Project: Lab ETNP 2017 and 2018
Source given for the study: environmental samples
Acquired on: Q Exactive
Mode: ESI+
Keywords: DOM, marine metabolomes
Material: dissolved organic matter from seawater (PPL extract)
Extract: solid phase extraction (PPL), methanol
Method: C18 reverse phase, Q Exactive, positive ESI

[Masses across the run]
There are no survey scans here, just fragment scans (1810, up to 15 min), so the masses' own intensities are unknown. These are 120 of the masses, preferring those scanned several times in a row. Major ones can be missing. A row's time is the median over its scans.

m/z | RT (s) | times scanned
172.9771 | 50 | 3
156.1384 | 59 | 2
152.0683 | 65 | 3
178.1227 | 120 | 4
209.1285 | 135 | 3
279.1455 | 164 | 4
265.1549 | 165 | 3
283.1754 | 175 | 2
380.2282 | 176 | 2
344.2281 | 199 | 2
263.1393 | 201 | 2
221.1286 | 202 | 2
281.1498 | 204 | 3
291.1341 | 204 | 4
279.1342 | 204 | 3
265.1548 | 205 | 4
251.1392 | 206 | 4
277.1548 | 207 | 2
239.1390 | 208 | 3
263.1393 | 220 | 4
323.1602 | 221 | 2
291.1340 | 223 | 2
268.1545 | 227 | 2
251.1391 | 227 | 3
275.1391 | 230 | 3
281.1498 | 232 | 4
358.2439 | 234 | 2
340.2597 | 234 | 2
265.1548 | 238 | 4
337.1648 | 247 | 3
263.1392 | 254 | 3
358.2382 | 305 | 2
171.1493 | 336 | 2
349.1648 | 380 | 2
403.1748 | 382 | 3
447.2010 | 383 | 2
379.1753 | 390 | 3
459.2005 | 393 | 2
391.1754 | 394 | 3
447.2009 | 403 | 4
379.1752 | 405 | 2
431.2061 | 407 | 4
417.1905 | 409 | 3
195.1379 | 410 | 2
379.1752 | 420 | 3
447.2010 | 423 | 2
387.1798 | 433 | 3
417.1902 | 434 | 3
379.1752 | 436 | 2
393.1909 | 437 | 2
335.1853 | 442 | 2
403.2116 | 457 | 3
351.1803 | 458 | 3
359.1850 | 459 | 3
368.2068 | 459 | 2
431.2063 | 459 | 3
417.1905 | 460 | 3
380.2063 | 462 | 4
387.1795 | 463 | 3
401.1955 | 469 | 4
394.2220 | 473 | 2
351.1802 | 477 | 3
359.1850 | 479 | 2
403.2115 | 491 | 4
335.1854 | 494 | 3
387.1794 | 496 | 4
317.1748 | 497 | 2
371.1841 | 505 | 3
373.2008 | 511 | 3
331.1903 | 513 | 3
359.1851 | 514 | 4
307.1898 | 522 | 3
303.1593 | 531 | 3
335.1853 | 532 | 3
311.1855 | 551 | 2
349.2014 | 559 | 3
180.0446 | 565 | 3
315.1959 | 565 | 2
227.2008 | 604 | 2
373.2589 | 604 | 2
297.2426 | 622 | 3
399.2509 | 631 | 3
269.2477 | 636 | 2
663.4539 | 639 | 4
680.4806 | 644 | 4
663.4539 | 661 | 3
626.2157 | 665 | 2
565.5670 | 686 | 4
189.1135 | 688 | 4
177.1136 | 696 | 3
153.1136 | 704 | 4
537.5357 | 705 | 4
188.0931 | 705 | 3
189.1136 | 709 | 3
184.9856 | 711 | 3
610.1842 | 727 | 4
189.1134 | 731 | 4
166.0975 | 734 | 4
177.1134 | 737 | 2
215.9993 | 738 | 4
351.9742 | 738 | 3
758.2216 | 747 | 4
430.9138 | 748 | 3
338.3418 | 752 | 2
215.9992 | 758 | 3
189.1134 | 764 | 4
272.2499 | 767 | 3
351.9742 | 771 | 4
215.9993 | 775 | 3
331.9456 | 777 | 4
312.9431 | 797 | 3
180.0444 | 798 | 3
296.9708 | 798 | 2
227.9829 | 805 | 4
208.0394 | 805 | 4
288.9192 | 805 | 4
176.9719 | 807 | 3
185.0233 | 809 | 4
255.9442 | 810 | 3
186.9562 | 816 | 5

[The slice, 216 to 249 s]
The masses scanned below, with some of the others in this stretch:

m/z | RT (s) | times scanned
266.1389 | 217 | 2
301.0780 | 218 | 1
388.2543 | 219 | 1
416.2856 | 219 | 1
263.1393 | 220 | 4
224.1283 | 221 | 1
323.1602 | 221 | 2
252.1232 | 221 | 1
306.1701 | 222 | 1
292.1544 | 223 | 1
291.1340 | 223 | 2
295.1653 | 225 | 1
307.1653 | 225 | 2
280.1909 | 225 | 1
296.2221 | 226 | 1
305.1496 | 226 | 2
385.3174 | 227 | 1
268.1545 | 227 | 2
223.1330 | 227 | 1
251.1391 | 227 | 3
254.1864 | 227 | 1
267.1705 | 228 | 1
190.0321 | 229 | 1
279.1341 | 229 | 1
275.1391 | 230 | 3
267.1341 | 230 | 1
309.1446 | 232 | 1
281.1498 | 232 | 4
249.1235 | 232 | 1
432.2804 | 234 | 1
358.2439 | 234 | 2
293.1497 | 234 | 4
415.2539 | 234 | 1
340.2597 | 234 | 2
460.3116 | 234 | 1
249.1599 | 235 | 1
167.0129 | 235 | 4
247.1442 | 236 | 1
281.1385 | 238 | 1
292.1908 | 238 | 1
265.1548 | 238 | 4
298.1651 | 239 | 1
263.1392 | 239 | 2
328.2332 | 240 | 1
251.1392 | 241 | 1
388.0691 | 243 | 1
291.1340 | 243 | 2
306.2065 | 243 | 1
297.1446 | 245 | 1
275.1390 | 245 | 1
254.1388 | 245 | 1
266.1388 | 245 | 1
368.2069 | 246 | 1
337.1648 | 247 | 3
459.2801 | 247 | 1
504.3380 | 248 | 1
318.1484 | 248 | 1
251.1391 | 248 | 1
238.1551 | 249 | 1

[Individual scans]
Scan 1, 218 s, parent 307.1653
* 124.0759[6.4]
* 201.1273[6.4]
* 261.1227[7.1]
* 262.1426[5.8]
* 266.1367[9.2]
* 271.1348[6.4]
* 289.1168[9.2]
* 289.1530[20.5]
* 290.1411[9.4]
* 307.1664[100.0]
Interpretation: Ion formula probably C16H23N2O4+. This scan alone may not settle the call.
Annotated peaks: 307.1664 C16H23N2O4+ precursor; 261.1227 C14H17N2O3+ (C2H6O lost); 201.1273 C14H17O+; 124.0759 C7H10NO+

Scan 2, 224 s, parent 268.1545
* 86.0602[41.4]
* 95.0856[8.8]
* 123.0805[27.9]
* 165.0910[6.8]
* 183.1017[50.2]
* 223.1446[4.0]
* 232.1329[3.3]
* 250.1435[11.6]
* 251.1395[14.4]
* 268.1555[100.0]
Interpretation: The ion is C14H22NO4+.
Annotated peaks: 268.1555 C14H22NO4+ precursor; 250.1435 C14H20NO3+ (H2O lost); 232.1329 C14H18NO2+ (2 H2O lost); 183.1017 C10H15O3+ (C4H7NO lost); 165.0910 C10H13O2+; 123.0805 C8H11O+; 95.0856 C7H11+; 86.0602 C4H8NO+

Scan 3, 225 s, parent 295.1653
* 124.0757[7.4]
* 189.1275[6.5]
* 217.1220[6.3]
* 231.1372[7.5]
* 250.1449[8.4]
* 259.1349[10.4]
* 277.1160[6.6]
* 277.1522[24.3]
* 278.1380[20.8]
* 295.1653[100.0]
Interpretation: Ion formula probably C15H23N2O4+.
Annotated peaks: 295.1653 C15H23N2O4+ precursor; 278.1380 C15H20NO4+ (NH3 lost); 250.1449 C14H20NO3+ (CH3NO lost); 217.1220 C14H17O2+ (CH6N2O2 lost); 189.1275 C13H17O+; 124.0757 C7H10NO+

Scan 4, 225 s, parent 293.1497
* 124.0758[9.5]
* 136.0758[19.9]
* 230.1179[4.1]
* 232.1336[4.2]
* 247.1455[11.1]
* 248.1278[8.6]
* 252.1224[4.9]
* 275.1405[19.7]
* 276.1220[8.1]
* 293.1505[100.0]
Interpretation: The ion is C15H21N2O4+.
Ranked candidates for C15H20N2O4 [M+H]+: Bripiodionen, CC(C)C1OC(=C2C(=O)C(CC(N)=O)N=C2O)C=CC1C (0.08); Epiderstatin, CC1CC(C)C(O)=NC1=CC(=O)CC1CC(=O)N=C(O)C1 (0.04); other (0.88)
Annotated peaks: 293.1505 C15H21N2O4+ precursor; 276.1220 C15H18NO4+ (NH3 lost); 275.1405 C15H19N2O3+ (H2O lost); 252.1224 C13H18NO4+ (C2H3N lost); 248.1278 C14H18NO3+ (CH3NO lost); 232.1336 C14H18NO2+ (CH3NO2 lost); 230.1179 C14H16NO2+ (CH5NO2 lost); 136.0758 C8H10NO+; 124.0758 C7H10NO+

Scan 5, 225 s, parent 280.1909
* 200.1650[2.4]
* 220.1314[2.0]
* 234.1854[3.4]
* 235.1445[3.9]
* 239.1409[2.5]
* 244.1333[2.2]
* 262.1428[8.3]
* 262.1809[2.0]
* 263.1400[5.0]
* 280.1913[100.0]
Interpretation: C16H26NO3+; most likely C16H25NO3 as [M+H]+. No structure assigned.

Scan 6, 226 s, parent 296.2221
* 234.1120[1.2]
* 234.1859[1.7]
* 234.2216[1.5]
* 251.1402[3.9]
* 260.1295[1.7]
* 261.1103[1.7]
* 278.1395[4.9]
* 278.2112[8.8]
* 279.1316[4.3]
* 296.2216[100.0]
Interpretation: Ion formula probably C17H30NO3+.

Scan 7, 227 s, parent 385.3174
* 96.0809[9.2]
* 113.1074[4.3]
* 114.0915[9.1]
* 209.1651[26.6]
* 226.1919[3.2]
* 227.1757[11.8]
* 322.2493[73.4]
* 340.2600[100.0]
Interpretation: Losses from the precursor: C2H7N to 340.2600. Candidate ion formulas, none certain: C20H41N4O3+ 0.79. If right, neutral C20H40N4O3, [M+H]+. If C20H41N4O3+: assigned ions: 340.2600 C18H34N3O3+, 322.2493 C18H32N3O2+, 227.1757 C12H23N2O2+, 209.1651 C12H21N2O+, 114.0915 C6H12NO+, 113.1074 C6H13N2+, 96.0809 C6H10N+.

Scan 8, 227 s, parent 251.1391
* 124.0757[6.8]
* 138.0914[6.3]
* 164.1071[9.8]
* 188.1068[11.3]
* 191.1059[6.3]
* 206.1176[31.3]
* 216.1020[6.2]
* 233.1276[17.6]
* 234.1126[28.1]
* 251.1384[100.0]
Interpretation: C13H19N2O3+; most likely C13H18N2O3 as [M+H]+. No structure assigned.
Annotated peaks: 251.1384 C13H19N2O3+ precursor; 234.1126 C13H16NO3+ (NH3 lost); 216.1020 C13H14NO2+ (H2O + NH3 lost); 206.1176 C12H16NO2+ (CH3NO lost); 191.1059 C12H15O2+ (CH4N2O lost); 188.1068 C12H14NO+ (CH5NO2 lost); 164.1071 C10H14NO+ (C3H5NO2 lost); 138.0914 C8H12NO+; 124.0757 C7H10NO+

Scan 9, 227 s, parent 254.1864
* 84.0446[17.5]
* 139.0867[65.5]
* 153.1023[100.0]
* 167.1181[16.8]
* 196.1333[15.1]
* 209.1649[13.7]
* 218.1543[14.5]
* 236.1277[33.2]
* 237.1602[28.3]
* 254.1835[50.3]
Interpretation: Losses from the precursor: NH3 to 237.1602, CH3NO to 209.1649. By mass alone: 167.1181 C9H15N2O+, 153.1023 C8H13N2O+, 139.0867 C7H11N2O+, 84.0446 C4H6NO+.

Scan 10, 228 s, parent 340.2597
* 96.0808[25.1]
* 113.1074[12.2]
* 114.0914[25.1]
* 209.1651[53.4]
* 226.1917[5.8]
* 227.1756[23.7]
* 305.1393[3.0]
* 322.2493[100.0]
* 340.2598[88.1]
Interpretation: The ion is C18H34N3O3+. Likely class: Lactams.
Annotated peaks: 340.2598 C18H34N3O3+ precursor; 322.2493 C18H32N3O2+ (H2O lost); 227.1756 C12H23N2O2+; 226.1917 C12H24N3O+; 209.1651 C12H21N2O+; 114.0914 C6H12NO+; 113.1074 C6H13N2+; 96.0808 C6H10N+

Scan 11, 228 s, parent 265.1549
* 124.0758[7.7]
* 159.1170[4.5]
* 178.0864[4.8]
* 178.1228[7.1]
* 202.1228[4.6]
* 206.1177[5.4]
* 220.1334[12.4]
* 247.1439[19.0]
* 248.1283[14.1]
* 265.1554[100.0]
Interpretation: The ion is C14H21N2O3+.
Annotated peaks: 265.1554 C14H21N2O3+ precursor; 248.1283 C14H18NO3+ (NH3 lost); 247.1439 C14H19N2O2+ (H2O lost); 220.1334 C13H18NO2+ (CH3NO lost); 206.1177 C12H16NO2+ (C2H5NO lost); 202.1228 C13H16NO+ (CH5NO2 lost); 178.1228 C11H16NO+ (C3H5NO2 lost); 178.0864 C10H12NO2+ (C4H9NO lost); 159.1170 C12H15+; 124.0758 C7H10NO+

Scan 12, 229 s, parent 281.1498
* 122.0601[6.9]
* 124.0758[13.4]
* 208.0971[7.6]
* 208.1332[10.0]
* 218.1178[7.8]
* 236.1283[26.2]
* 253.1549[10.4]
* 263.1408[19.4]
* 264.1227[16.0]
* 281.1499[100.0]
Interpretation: The ion is C14H21N2O4+.
Annotated peaks: 281.1499 C14H21N2O4+ precursor; 264.1227 C14H18NO4+ (NH3 lost); 253.1549 C13H21N2O3+ (CO lost); 236.1283 C13H18NO3+ (CH3NO lost); 218.1178 C13H16NO2+ (CH5NO2 lost); 208.1332 C12H18NO2+ (C2H3NO2 lost); 208.0971 C11H14NO3+ (C3H7NO lost); 124.0758 C7H10NO+; 122.0601 C7H8NO+

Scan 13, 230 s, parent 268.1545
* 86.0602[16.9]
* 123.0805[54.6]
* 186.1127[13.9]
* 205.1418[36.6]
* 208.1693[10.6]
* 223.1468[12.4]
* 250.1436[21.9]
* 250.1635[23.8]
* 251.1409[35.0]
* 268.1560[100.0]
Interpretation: Ion formula probably C14H22NO4+.
Annotated peaks: 268.1560 C14H22NO4+ precursor; 250.1436 C14H20NO3+ (H2O lost); 186.1127 C9H16NO3+ (C5H6O lost); 123.0805 C8H11O+; 86.0602 C4H8NO+

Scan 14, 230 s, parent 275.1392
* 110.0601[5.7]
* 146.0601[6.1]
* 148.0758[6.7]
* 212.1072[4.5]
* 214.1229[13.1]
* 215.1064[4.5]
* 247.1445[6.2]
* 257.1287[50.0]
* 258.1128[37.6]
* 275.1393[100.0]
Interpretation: The ion is C15H19N2O3+.
Annotated peaks: 275.1393 C15H19N2O3+ precursor; 258.1128 C15H16NO3+ (NH3 lost); 257.1287 C15H17N2O2+ (H2O lost); 247.1445 C14H19N2O2+ (CO lost); 215.1064 C14H15O2+ (CH4N2O lost); 214.1229 C14H16NO+ (CH3NO2 lost); 212.1072 C14H14NO+ (CH5NO2 lost); 148.0758 C9H10NO+; 146.0601 C9H8NO+; 110.0601 C6H8NO+

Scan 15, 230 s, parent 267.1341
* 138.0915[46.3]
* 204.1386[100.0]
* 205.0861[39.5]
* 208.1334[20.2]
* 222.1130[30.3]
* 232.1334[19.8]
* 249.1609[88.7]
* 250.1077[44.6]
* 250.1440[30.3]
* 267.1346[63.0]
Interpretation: Ion formula probably C13H19N2O4+.

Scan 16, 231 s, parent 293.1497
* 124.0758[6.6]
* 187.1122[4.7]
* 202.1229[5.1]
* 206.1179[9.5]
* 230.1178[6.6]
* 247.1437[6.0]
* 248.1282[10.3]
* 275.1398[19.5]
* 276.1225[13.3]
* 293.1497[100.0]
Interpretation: C15H21N2O4+; most likely C15H20N2O4 as [M+H]+. No structure assigned.
Ranked candidates for C15H20N2O4 [M+H]+: Bripiodionen, CC(C)C1OC(=C2C(=O)C(CC(N)=O)N=C2O)C=CC1C (0.17); Epiderstatin, CC1CC(C)C(O)=NC1=CC(=O)CC1CC(=O)N=C(O)C1 (0.09); other (0.74)
Annotated peaks: 293.1497 C15H21N2O4+ precursor; 276.1225 C15H18NO4+ (NH3 lost); 275.1398 C15H19N2O3+ (H2O lost); 248.1282 C14H18NO3+ (CH3NO lost); 247.1437 C14H19N2O2+ (CH2O2 lost); 230.1178 C14H16NO2+ (CH5NO2 lost); 206.1179 C12H16NO2+ (C3H5NO2 lost); 202.1229 C13H16NO+ (C2H5NO3 lost); 187.1122 C13H15O+; 124.0758 C7H10NO+

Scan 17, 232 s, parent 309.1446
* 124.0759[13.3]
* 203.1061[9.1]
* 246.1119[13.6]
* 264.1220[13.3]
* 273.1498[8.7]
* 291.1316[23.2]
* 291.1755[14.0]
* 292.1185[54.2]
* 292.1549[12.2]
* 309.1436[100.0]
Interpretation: The ion is C15H21N2O5+.
Annotated peaks: 309.1436 C15H21N2O5+ precursor; 292.1185 C15H18NO5+ (NH3 lost); 246.1119 C14H16NO3+ (CH5NO2 lost); 203.1061 C13H15O2+; 124.0759 C7H10NO+

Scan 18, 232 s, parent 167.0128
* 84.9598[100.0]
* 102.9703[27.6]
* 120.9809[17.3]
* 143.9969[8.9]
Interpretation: Likely inorganic or metal-containing ion.

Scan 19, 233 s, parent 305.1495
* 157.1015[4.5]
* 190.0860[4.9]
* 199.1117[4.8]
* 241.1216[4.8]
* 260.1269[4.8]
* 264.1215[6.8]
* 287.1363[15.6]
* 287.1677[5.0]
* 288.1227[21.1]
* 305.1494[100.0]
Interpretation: Ion formula probably C16H21N2O4+.
Annotated peaks: 305.1494 C16H21N2O4+ precursor; 288.1227 C16H18NO4+ (NH3 lost); 199.1117 C14H15O+; 190.0860 C11H12NO2+; 157.1015 C12H13+

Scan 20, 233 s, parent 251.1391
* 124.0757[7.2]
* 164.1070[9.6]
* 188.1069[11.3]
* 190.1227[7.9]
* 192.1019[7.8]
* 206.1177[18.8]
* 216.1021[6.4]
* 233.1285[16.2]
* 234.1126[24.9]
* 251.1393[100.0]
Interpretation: The ion is C13H19N2O3+.
Annotated peaks: 251.1393 C13H19N2O3+ precursor; 234.1126 C13H16NO3+ (NH3 lost); 233.1285 C13H17N2O2+ (H2O lost); 216.1021 C13H14NO2+ (H2O + NH3 lost); 206.1177 C12H16NO2+ (CH3NO lost); 192.1019 C11H14NO2+ (C2H5NO lost); 190.1227 C12H16NO+ (CH3NO2 lost); 188.1069 C12H14NO+ (CH5NO2 lost); 164.1070 C10H14NO+ (C3H5NO2 lost); 124.0757 C7H10NO+

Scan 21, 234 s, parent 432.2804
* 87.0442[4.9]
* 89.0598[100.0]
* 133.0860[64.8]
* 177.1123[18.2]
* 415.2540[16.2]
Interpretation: [M+NH4]+ of C18H38O10, probably Nonaethylene glycol, OCCOCCOCCOCCOCCOCCOCCOCCOCCO. Likely class: Organooxygen compounds.
Ranked candidates for C18H38O10 [M+NH4]+: Nonaethylene glycol, OCCOCCOCCOCCOCCOCCOCCOCCOCCO (0.88); other (0.12)
Annotated peaks: 415.2540 C18H39O10+ (NH3 lost); 177.1123 C8H17O4+ (piece *CCOCCOCCOCCO); 133.0860 C6H13O3+ (piece *CCOCCOCCO); 89.0598 C4H9O2+ (piece *CCOCCO); 87.0442 C4H7O2+

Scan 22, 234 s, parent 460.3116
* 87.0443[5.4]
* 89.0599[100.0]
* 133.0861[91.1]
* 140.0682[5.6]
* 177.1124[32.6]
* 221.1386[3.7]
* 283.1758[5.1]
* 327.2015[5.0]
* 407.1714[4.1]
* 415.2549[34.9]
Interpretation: [M+NH4]+ of C20H42O10; best candidate, uncertain: PEG-10EO, CCOCCOCCOCCOCCOCCOCCOCCOCCOCCO. Likely class: Organooxygen compounds.
Ranked candidates for C20H42O10 [M+NH4]+: PEG-10EO, CCOCCOCCOCCOCCOCCOCCOCCOCCOCCO (0.54); other (0.46)
Annotated peaks: 415.2549 C18H39O10+ (C2H7N lost); 327.2015 C14H31O8+; 283.1758 C12H27O7+; 177.1124 C8H17O4+; 133.0861 C6H13O3+; 89.0599 C4H9O2+; 87.0443 C4H7O2+

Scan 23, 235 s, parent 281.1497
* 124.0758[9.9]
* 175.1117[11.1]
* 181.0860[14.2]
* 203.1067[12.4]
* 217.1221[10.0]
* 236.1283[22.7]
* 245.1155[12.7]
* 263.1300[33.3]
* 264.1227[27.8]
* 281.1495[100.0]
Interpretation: Ion formula probably C14H21N2O4+.
Annotated peaks: 281.1495 C14H21N2O4+ precursor; 264.1227 C14H18NO4+ (NH3 lost); 236.1283 C13H18NO3+ (CH3NO lost); 203.1067 C13H15O2+ (CH6N2O2 lost); 181.0860 C10H13O3+; 175.1117 C12H15O+; 124.0758 C7H10NO+

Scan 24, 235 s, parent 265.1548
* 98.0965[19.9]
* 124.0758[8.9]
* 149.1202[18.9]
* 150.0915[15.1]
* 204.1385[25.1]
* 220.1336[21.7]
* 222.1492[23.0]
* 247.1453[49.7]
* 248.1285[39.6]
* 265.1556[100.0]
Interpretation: The ion is C14H21N2O3+.
Annotated peaks: 265.1556 C14H21N2O3+ precursor; 248.1285 C14H18NO3+ (NH3 lost); 247.1453 C14H19N2O2+ (H2O lost); 222.1492 C13H20NO2+ (HNCO lost); 220.1336 C13H18NO2+ (CH3NO lost); 204.1385 C13H18NO+ (CH3NO2 lost); 150.0915 C9H12NO+; 149.1202 C10H15N+•; 124.0758 C7H10NO+; 98.0965 C6H12N+

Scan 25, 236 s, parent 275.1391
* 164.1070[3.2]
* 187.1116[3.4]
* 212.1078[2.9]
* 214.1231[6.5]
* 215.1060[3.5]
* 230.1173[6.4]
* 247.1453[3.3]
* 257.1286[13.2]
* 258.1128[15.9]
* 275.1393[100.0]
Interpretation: The ion is C15H19N2O3+.
Annotated peaks: 275.1393 C15H19N2O3+ precursor; 258.1128 C15H16NO3+ (NH3 lost); 257.1286 C15H17N2O2+ (H2O lost); 247.1453 C14H19N2O2+ (CO lost); 230.1173 C14H16NO2+ (CH3NO lost); 215.1060 C14H15O2+ (CH4N2O lost); 214.1231 C14H16NO+ (CH3NO2 lost); 212.1078 C14H14NO+ (CH5NO2 lost); 187.1116 C13H15O+ (C2H4N2O2 lost); 164.1070 C10H14NO+

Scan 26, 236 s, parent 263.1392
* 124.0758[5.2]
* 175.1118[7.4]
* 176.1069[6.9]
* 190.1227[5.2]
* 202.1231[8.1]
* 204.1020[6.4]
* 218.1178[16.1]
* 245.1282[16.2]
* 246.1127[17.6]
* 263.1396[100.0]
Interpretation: The ion is C14H19N2O3+.
Annotated peaks: 263.1396 C14H19N2O3+ precursor; 246.1127 C14H16NO3+ (NH3 lost); 245.1282 C14H17N2O2+ (H2O lost); 218.1178 C13H16NO2+ (CH3NO lost); 204.1020 C12H14NO2+ (C2H5NO lost); 202.1231 C13H16NO+ (CH3NO2 lost); 190.1227 C12H16NO+ (C2H3NO2 lost); 176.1069 C11H14NO+ (C3H5NO2 lost); 175.1118 C12H15O+ (C2H4N2O2 lost); 124.0758 C7H10NO+

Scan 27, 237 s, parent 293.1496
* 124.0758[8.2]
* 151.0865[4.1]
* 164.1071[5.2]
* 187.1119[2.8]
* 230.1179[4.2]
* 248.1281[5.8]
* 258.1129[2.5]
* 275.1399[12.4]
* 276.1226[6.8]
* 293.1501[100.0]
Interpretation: The ion is C15H21N2O4+.
Ranked candidates for C15H20N2O4 [M+H]+: Epiderstatin, CC1CC(C)C(O)=NC1=CC(=O)CC1CC(=O)N=C(O)C1 (0.12); Bripiodionen, CC(C)C1OC(=C2C(=O)C(CC(N)=O)N=C2O)C=CC1C (0.08); CC1CC(C)C(=O)C(C(=N)CC2CC(=O)NC(=O)C2)C1=O (0.06); CC1(C)CC(=O)C(C(=N)CC2CC(=O)NC(=O)C2)=C(O)C1 (0.03); other (0.71)
Annotated peaks: 293.1501 C15H21N2O4+ precursor; 276.1226 C15H18NO4+ (NH3 lost); 275.1399 C15H19N2O3+ (H2O lost); 258.1129 C15H16NO3+ (H2O + NH3 lost); 248.1281 C14H18NO3+ (CH3NO lost); 230.1179 C14H16NO2+ (CH5NO2 lost); 187.1119 C13H15O+; 164.1071 C10H14NO+; 151.0865 C8H11N2O+; 124.0758 C7H10NO+

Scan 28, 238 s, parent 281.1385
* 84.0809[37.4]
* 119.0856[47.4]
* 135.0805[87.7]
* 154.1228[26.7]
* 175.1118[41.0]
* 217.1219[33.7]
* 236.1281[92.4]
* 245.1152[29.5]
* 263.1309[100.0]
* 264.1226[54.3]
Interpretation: Losses from the precursor: CH2O2 + H2O to 217.1219, C6H10O4 to 135.0805, C6H10O5 to 119.0856. By mass alone: 135.0805 C9H11O+, 119.0856 C9H11+, 84.0809 C5H10N+.

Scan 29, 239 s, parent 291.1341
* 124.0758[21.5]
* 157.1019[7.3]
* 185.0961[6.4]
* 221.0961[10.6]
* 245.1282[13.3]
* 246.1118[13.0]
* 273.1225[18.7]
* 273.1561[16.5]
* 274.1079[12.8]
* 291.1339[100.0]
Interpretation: The ion is C15H19N2O4+.
Annotated peaks: 291.1339 C15H19N2O4+ precursor; 274.1079 C15H16NO4+ (NH3 lost); 273.1225 C15H17N2O3+ (H2O lost); 246.1118 C14H16NO3+ (CH3NO lost); 245.1282 C14H17N2O2+ (CH2O2 lost); 185.0961 C13H13O+; 157.1019 C12H13+; 124.0758 C7H10NO+

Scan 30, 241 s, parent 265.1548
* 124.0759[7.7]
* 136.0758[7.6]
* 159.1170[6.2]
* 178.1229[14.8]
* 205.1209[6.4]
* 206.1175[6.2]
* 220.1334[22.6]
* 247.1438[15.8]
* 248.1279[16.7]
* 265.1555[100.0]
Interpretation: The ion is C14H21N2O3+.
Annotated peaks: 265.1555 C14H21N2O3+ precursor; 248.1279 C14H18NO3+ (NH3 lost); 247.1438 C14H19N2O2+ (H2O lost); 220.1334 C13H18NO2+ (CH3NO lost); 206.1175 C12H16NO2+ (C2H5NO lost); 178.1229 C11H16NO+ (C3H5NO2 lost); 159.1170 C12H15+; 136.0758 C8H10NO+; 124.0759 C7H10NO+

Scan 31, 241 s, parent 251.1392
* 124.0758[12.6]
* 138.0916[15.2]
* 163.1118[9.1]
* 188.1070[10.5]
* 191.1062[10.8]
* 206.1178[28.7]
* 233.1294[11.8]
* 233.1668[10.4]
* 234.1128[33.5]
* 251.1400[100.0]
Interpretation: The ion is C13H19N2O3+.
Annotated peaks: 251.1400 C13H19N2O3+ precursor; 234.1128 C13H16NO3+ (NH3 lost); 233.1294 C13H17N2O2+ (H2O lost); 206.1178 C12H16NO2+ (CH3NO lost); 191.1062 C12H15O2+ (CH4N2O lost); 188.1070 C12H14NO+ (CH5NO2 lost); 163.1118 C11H15O+ (C2H4N2O2 lost); 138.0916 C8H12NO+; 124.0758 C7H10NO+

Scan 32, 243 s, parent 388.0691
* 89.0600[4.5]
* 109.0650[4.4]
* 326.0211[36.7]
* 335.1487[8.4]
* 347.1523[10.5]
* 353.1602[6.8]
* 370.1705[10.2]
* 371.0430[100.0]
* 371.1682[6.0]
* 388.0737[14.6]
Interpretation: Losses from the precursor: NH3 to 371.0430. Candidate ion formulas, none certain: C18H15ClN3O5+ 0.42.

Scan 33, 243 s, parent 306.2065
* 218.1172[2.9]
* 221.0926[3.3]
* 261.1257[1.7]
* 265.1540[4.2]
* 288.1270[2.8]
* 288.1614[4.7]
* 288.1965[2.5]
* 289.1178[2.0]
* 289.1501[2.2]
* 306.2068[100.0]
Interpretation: Ion formula probably C18H28NO3+. This scan alone may not settle the call.

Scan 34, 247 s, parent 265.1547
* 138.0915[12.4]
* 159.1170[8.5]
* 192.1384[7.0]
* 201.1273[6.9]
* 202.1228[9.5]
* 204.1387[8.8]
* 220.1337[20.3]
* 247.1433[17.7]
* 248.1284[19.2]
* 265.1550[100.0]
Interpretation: The ion is C14H21N2O3+.
Annotated peaks: 265.1550 C14H21N2O3+ precursor; 248.1284 C14H18NO3+ (NH3 lost); 247.1433 C14H19N2O2+ (H2O lost); 220.1337 C13H18NO2+ (CH3NO lost); 204.1387 C13H18NO+ (CH3NO2 lost); 202.1228 C13H16NO+ (CH5NO2 lost); 192.1384 C12H18NO+ (C2H3NO2 lost); 159.1170 C12H15+; 138.0915 C8H12NO+

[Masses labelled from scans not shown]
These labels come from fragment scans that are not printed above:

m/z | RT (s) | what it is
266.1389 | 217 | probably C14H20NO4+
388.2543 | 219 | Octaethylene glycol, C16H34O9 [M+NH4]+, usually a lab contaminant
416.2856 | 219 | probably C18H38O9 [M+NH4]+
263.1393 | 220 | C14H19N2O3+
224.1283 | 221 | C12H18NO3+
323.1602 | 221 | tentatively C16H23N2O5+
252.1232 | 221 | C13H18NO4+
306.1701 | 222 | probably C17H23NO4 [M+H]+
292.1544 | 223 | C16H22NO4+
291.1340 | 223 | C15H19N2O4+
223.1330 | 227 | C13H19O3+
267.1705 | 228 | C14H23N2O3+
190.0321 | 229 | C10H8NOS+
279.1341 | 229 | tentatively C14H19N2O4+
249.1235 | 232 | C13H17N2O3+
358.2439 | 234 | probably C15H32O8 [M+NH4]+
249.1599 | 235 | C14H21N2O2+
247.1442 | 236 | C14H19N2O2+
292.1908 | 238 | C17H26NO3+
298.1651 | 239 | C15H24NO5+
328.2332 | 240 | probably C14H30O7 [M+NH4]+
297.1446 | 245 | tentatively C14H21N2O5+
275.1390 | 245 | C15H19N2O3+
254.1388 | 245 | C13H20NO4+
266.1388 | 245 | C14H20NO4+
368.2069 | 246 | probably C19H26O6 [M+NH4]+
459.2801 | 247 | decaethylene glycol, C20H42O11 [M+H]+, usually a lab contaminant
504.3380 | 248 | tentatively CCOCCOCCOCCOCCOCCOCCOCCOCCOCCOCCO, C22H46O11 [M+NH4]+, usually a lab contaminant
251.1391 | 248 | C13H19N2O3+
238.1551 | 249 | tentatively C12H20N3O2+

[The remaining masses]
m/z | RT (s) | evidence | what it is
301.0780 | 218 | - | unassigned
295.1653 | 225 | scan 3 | tentatively C15H23N2O4+
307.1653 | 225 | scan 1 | tentatively C16H23N2O4+
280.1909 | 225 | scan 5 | probably C16H25NO3 [M+H]+
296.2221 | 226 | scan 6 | tentatively C17H30NO3+
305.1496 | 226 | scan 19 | tentatively C16H21N2O4+
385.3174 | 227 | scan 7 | unassigned
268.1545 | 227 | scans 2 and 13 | C14H22NO4+
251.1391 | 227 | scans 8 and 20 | probably C13H18N2O3 [M+H]+
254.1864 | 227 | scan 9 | unassigned
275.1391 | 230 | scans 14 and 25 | C15H19N2O3+
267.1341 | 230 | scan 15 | tentatively C13H19N2O4+
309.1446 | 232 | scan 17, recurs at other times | C15H21N2O5+ (perhaps background, or a peak's tail)
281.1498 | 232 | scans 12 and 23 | C14H21N2O4+
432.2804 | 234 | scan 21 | likely Nonaethylene glycol, C18H38O10 [M+NH4]+, usually a lab contaminant
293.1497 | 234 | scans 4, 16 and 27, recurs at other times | probably C15H20N2O4 [M+H]+ (perhaps background, or a peak's tail)
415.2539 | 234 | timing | probably [M+H]+ of the molecule that gives 432.2804 (likely Nonaethylene glycol), usually a lab contaminant
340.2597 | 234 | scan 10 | C18H34N3O3+
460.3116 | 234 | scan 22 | tentatively PEG-10EO, C20H42O10 [M+NH4]+, usually a lab contaminant
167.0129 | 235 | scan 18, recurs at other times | probably an inorganic or metal-containing ion (perhaps background, or a peak's tail)
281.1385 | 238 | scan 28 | unassigned
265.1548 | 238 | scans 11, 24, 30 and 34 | C14H21N2O3+
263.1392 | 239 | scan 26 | C14H19N2O3+
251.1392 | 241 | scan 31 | C13H19N2O3+
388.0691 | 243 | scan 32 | unassigned
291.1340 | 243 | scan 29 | C15H19N2O4+
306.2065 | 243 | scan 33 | tentatively C18H28NO3+
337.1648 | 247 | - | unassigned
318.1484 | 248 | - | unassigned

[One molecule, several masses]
- At 234 s, 2 masses probably come from one molecule, likely Nonaethylene glycol (C18H38O10), usually a lab contaminant: 432.2804 [M+NH4]+ and 415.2539 [M+H]+.